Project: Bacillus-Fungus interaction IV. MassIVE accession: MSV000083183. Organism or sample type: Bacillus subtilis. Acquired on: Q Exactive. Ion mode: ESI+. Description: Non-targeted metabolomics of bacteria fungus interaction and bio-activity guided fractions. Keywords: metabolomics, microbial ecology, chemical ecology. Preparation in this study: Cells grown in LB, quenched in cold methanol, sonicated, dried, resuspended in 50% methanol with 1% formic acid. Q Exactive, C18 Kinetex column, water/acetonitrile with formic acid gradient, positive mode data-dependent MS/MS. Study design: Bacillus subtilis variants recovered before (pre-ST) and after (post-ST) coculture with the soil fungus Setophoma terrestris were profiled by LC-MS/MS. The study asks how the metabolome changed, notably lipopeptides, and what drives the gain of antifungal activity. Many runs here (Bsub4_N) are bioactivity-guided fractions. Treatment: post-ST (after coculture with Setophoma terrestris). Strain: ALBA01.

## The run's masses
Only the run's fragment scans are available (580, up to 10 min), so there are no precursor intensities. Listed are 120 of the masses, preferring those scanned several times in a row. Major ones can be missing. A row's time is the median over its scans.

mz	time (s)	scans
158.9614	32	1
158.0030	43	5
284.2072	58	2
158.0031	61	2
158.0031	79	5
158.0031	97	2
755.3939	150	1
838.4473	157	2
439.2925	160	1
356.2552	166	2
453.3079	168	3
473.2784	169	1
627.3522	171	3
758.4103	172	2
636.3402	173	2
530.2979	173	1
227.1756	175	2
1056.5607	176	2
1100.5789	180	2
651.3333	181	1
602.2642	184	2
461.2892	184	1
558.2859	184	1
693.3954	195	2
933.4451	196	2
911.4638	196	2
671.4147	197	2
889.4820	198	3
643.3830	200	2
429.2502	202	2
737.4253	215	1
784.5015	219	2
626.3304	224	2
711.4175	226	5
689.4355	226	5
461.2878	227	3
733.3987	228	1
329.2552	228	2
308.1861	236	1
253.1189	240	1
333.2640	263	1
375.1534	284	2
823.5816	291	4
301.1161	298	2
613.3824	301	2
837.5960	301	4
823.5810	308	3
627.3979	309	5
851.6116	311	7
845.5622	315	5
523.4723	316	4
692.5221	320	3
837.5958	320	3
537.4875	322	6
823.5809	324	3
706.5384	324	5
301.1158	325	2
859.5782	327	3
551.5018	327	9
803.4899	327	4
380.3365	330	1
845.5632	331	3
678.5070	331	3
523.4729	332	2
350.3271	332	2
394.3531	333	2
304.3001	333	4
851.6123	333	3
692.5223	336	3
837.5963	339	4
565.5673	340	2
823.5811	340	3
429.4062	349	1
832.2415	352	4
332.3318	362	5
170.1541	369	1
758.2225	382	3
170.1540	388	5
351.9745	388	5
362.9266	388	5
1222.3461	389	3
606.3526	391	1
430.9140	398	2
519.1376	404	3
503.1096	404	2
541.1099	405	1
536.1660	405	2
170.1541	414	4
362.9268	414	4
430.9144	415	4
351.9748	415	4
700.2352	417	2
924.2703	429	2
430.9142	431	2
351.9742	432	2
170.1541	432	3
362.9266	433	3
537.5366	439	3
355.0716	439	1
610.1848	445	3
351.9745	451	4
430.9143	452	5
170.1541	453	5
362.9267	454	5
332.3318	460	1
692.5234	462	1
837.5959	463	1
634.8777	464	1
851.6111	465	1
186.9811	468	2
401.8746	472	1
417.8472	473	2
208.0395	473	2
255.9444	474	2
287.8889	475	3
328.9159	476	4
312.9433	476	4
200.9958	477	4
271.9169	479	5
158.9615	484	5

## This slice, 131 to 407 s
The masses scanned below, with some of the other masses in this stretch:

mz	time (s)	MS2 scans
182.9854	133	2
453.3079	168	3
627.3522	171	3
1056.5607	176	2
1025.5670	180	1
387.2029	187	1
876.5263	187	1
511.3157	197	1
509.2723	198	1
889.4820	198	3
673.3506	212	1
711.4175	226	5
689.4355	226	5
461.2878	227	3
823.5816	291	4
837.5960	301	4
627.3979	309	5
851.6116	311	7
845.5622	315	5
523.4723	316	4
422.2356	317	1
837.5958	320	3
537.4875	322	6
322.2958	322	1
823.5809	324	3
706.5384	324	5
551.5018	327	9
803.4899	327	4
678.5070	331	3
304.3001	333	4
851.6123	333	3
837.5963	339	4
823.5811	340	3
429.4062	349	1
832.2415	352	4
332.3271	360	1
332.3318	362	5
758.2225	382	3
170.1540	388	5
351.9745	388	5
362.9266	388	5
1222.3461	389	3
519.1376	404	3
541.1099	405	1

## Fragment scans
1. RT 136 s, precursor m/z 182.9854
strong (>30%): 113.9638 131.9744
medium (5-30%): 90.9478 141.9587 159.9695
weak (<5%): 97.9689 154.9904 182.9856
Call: Reads as inorganic or metal-containing ion.

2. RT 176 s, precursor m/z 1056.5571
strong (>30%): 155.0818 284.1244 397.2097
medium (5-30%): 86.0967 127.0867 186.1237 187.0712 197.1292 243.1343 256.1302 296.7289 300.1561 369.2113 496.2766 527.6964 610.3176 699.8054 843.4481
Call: Small ions: 155.0818 C7H11N2O2+, 127.0867 C6H11N2O+, 86.0967 C5H12N+. Commonly read as 86.0967 (leucine or isoleucine immonium), though other structures fit. Formula: undetermined. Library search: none.

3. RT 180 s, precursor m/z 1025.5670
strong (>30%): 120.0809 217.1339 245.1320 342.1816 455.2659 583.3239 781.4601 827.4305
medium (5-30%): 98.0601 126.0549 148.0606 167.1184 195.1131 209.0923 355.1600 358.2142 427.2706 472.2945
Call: Tentative composition C50H77N10O13+.
Peak assignments: 342.1816 C19H24N3O3+ | 217.1339 C13H17N2O+ | 209.0923 C10H13N2O3+ | 195.1131 C10H15N2O2+ | 167.1184 C9H15N2O+ | 148.0606 C5H10NO4+ | 126.0549 C6H8NO2+ | 120.0809 C8H10N+ | 98.0601 C5H8NO+

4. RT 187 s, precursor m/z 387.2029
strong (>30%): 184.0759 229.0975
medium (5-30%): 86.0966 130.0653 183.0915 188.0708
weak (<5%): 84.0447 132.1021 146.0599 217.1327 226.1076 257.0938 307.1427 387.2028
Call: Ranked ion formulas (unconfirmed): C20H27N4O4+, score 0.74. Top candidate: [M+H]+ of C20H26N4O4. If C20H27N4O4+: assigned product ions: 229.0975 C13H13N2O2+, 188.0708 C11H10NO2+, 184.0759 C12H10NO+, 183.0915 C12H11N2+, 130.0653 C9H8N+, 86.0966 C5H12N+. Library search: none.

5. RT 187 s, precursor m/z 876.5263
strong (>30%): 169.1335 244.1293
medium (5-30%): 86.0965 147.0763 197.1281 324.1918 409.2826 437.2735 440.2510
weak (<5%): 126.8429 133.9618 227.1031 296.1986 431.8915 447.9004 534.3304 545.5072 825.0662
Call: Small ions: 169.1335 C9H17N2O+, 147.0763 C5H11N2O3+, 86.0965 C5H12N+. Commonly read as 86.0965 (leucine or isoleucine immonium), though other structures fit. Formula: undetermined. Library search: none.

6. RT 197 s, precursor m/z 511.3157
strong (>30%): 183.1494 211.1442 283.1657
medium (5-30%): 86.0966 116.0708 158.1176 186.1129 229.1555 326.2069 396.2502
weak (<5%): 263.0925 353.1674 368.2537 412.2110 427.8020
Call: Likely formula C25H42N4O7 ([M+H]+, ion C25H43N4O7+). This ion alone may not settle the call.
Peak assignments: 396.2502 C20H34N3O5+ loss of C5H9NO2 | 368.2537 C19H34N3O4+ loss of C6H9NO3 | 326.2069 C16H28N3O4+ loss of C9H15NO3 | 283.1657 C14H23N2O4+ | 229.1555 C11H21N2O3+ | 211.1442 C11H19N2O2+ | 186.1129 C9H16NO3+ | 183.1494 C10H19N2O+ | 158.1176 C8H16NO2+ | 116.0708 C5H10NO2+ | 86.0966 C5H12N+

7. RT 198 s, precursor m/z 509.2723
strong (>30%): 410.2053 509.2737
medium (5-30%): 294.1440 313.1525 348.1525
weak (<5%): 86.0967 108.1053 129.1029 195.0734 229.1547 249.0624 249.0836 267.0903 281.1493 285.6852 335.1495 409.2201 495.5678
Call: Tentative composition C26H38N4NaO5+. This ion alone may not settle the call.
Peak assignments: 509.2737 C26H38N4NaO5+ precursor | 410.2053 C21H29N3NaO4+ loss of C5H9NO | 348.1525 C15H23N3NaO5+ loss of C11H15N | 313.1525 C16H22N2NaO3+ loss of C10H16N2O2 | 229.1547 C11H21N2O3+ | 86.0967 C5H12N+

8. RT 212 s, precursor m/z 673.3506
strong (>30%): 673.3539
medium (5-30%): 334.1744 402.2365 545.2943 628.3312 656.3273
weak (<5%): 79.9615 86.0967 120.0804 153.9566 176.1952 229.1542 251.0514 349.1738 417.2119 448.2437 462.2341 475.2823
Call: Tentative composition C31H50N6NaO9+.
Peak assignments: 673.3539 C31H50N6NaO9+ precursor | 656.3273 C31H47N5NaO9+ loss of NH3 | 628.3312 C30H47N5NaO8+ loss of CH3NO | 334.1744 C15H25N3NaO4+ | 251.0514 C7H11N2O8+ | 229.1542 C11H21N2O3+ | 120.0804 C8H10N+ | 86.0967 C5H12N+

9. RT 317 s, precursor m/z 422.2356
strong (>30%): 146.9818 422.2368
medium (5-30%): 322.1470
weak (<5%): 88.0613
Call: Likely formula C18H39O7P ([M+Na]+, ion C18H39NaO7P+). What was isolated is the M+1 isotope of that ion.

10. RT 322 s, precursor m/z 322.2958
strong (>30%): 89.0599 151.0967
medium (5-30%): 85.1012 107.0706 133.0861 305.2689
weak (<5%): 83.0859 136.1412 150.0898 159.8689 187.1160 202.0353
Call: Likely 2-[2-(2-undecoxyethoxy)ethoxy]ethanol, CCCCCCCCCCCOCCOCCOCCO or a close isomer (C17H36O4, [M+NH4]+). Class: Organooxygen compounds.
Peak assignments: 305.2689 C17H37O4+ loss of NH3 | 151.0967 C6H15O4+ loss of C11H25N | 107.0706 C4H11O3+ | 85.1012 C6H13+

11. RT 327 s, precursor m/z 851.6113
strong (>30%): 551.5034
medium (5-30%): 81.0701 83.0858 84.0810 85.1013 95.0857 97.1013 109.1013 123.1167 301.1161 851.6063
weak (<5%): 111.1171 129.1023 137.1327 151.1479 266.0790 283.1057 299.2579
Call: Likely formula C44H87N2O11P ([M+H]+, ion C44H88N2O11P+). Class: Glycerophospholipids.
Chance of each structure for C44H87N2O11P [M+H]+: CCC(C)CCCCCCCCCCCCC(=O)OCC(COP(=O)(O)OCC(O)COC(=O)C(N)CCCCN)OC(=O)CCCCCCCCCCC(C)CC (0.29) | CCCCCCCCCCCCCCCC(=O)OCC(COP(=O)(O)OCC(O)COC(=O)C(N)CCCCN)OC(=O)CCCCCCCCCCCCCCC (0.17) | CCCCCCCCCCCCCCCCC(=O)OCC(COP(=O)(O)OCC(O)COC(=O)C(N)CCCCN)OC(=O)CCCCCCCCCCCCCC (0.13) | not listed (0.41)
Peak assignments: 851.6063 C44H88N2O11P+ precursor | 551.5034 C35H67O4+ | 301.1161 C9H22N2O7P+ | 299.2579 C18H35O3+ | 123.1167 C9H15+ | 111.1171 C8H15+ | 109.1013 C8H13+ | 97.1013 C7H13+ | 95.0857 C7H11+ | 85.1013 C6H13+ | 84.0810 C5H10N+ | 83.0858 C6H11+ | 81.0701 C6H9+

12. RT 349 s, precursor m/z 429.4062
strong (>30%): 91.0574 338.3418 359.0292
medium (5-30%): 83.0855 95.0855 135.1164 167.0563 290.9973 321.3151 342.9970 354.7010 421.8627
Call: Composition C25H53N2O3+; not identified further. A better scan would help confirm this.

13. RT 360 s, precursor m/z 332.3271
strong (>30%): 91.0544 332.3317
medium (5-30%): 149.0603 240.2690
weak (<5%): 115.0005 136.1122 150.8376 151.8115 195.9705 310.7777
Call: Small ions: 91.0544 C7H7+. Commonly read as 91.0544 (benzyl or tropylium), though other structures fit. Ranked ion formulas (unconfirmed): C18H42N3O2+, score 0.14. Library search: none.

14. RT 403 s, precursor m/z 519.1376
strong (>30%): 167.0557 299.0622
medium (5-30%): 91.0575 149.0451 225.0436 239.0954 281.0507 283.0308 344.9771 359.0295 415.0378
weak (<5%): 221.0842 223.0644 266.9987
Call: Reads as siloxane background ion.

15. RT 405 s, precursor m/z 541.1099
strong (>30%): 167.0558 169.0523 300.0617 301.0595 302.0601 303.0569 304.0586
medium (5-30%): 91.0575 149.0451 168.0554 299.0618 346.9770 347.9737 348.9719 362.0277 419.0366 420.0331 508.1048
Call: Small ions: 168.0554 C10H6N3+. Formula: undetermined. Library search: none.

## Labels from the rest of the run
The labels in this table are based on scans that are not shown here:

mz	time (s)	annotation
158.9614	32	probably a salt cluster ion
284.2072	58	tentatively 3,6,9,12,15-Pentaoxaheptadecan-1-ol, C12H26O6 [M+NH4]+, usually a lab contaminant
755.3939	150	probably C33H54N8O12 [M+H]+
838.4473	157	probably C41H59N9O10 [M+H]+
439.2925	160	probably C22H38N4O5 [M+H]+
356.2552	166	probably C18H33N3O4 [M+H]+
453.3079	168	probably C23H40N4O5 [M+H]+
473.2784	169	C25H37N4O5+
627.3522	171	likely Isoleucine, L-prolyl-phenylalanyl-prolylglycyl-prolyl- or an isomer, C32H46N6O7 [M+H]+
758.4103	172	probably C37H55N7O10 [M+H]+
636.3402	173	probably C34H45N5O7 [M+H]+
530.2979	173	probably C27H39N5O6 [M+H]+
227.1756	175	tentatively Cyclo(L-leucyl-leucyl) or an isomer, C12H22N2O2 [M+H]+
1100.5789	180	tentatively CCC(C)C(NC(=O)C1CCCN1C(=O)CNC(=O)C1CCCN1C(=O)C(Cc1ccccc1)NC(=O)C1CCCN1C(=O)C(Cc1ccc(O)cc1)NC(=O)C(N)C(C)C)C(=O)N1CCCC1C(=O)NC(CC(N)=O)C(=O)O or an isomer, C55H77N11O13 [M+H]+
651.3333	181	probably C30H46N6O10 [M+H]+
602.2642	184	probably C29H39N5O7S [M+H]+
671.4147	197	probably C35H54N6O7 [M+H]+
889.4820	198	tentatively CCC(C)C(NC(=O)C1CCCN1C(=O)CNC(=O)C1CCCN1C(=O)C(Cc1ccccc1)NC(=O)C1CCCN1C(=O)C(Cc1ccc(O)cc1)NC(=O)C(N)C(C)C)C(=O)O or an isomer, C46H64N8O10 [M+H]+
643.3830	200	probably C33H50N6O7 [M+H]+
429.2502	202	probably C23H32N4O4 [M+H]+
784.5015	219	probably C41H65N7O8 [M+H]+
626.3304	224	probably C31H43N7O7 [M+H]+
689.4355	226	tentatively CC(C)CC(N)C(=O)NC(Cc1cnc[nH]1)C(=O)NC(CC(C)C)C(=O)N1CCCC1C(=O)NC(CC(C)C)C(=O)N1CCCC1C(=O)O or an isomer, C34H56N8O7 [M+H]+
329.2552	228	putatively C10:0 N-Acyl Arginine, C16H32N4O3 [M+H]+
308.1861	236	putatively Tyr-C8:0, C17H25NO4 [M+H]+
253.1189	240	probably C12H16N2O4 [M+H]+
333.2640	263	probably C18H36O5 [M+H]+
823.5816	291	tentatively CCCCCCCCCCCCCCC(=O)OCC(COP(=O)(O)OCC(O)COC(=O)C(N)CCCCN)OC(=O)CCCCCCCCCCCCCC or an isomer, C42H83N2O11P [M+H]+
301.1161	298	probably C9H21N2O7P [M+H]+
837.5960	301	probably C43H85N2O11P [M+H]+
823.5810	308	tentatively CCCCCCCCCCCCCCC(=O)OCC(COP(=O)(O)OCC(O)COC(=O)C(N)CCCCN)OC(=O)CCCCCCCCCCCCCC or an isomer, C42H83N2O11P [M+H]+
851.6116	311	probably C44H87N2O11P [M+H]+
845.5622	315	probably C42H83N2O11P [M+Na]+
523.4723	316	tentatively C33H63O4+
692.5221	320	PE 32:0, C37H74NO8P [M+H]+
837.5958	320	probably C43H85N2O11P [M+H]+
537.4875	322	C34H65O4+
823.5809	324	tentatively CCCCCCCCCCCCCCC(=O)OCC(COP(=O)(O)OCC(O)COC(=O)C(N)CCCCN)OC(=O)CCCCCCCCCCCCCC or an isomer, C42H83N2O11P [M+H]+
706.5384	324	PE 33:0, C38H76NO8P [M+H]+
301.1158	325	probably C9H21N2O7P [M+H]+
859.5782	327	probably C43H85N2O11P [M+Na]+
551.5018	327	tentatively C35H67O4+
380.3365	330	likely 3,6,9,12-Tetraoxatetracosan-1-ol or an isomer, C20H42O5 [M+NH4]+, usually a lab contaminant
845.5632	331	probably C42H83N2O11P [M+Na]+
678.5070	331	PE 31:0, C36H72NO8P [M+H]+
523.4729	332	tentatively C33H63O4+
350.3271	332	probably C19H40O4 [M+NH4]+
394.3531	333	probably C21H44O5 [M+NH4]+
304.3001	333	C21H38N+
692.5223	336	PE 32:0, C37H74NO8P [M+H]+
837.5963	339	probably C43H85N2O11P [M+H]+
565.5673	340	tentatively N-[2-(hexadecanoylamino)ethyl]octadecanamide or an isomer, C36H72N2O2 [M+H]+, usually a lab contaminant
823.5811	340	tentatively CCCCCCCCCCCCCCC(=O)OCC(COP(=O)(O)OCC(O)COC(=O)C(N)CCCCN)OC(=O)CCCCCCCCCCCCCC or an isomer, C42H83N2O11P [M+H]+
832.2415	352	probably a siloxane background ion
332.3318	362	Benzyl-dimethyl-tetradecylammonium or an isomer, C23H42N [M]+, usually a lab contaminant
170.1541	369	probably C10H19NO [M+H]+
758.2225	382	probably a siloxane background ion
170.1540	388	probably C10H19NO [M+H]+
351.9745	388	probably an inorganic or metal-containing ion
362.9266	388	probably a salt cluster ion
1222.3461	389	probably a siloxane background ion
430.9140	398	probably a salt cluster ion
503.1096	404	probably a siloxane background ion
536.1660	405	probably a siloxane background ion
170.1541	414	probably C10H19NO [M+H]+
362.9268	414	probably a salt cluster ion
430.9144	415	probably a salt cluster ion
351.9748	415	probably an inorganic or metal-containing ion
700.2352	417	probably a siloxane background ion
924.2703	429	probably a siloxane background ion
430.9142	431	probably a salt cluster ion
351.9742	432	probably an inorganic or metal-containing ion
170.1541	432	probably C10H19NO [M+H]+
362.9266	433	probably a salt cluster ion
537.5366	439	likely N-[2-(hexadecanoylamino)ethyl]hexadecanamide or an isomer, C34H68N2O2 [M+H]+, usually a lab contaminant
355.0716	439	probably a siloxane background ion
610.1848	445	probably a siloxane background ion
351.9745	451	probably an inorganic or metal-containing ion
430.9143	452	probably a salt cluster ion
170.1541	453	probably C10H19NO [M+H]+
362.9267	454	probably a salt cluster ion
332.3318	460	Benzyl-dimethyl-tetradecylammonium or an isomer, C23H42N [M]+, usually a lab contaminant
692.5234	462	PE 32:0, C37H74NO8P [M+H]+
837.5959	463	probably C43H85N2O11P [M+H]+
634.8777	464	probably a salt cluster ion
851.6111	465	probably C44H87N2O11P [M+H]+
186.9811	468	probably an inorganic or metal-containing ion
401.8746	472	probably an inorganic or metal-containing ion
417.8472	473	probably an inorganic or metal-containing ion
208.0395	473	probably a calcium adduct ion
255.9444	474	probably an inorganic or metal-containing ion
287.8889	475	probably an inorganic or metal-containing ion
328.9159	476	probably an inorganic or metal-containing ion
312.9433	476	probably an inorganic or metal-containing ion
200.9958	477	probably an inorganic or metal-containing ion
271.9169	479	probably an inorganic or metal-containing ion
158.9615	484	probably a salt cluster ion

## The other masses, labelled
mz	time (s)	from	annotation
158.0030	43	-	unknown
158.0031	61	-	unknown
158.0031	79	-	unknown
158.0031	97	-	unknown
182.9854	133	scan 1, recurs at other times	probably an inorganic or metal-containing ion (perhaps background, or a peak's tail)
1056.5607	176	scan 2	unknown
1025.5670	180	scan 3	tentatively C50H77N10O13+
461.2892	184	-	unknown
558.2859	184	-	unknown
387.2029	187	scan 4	unknown
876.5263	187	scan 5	unknown
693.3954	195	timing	probably [M+Na]+ of the molecule that gives 671.4147 (C35H54N6O7)
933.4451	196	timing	probably [M+2Na-H]+ of the molecule that gives 889.4820 (C46H64N8O10)
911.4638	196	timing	probably [M+Na]+ of the molecule that gives 889.4820 (C46H64N8O10)
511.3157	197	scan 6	probably C25H42N4O7 [M+H]+
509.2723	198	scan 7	tentatively C26H38N4NaO5+
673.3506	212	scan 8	tentatively C31H50N6NaO9+
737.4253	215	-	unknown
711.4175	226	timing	probably [M+Na]+ of the molecule that gives 689.4355 (C34H56N8O7)
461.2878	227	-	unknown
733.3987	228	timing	probably [M+2Na-H]+ of the molecule that gives 689.4355 (C34H56N8O7)
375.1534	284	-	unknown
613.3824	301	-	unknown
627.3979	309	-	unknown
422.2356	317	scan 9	perhaps an isotope peak of C18H39NaO7P+
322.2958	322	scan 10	likely 2-[2-(2-undecoxyethoxy)ethoxy]ethanol or an isomer, C17H36O4 [M+NH4]+, usually a lab contaminant
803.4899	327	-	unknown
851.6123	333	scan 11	probably C44H87N2O11P [M+H]+
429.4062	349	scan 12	probably C25H53N2O3+
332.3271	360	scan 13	unknown
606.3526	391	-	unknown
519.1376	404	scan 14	probably a siloxane background ion
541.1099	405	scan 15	unknown

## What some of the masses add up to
- At 197 s, 2 masses probably come from one molecule, C35H54N6O7: 671.4147 [M+H]+ and 693.3954 [M+Na]+.
- At 198 s, 3 masses probably come from one molecule, tentatively CCC(C)C(NC(=O)C1CCCN1C(=O)CNC(=O)C1CCCN1C(=O)C(Cc1ccccc1)NC(=O)C1CCCN1C(=O)C(Cc1ccc(O)cc1)NC(=O)C(N)C(C)C)C(=O)O or an isomer (C46H64N8O10): 889.4820 [M+H]+, 911.4638 [M+Na]+ and 933.4451 [M+2Na-H]+.
- At 226 s, 3 masses probably come from one molecule, tentatively CC(C)CC(N)C(=O)NC(Cc1cnc[nH]1)C(=O)NC(CC(C)C)C(=O)N1CCCC1C(=O)NC(CC(C)C)C(=O)N1CCCC1C(=O)O or an isomer (C34H56N8O7): 689.4355 [M+H]+, 711.4175 [M+Na]+ and 733.3987 [M+2Na-H]+.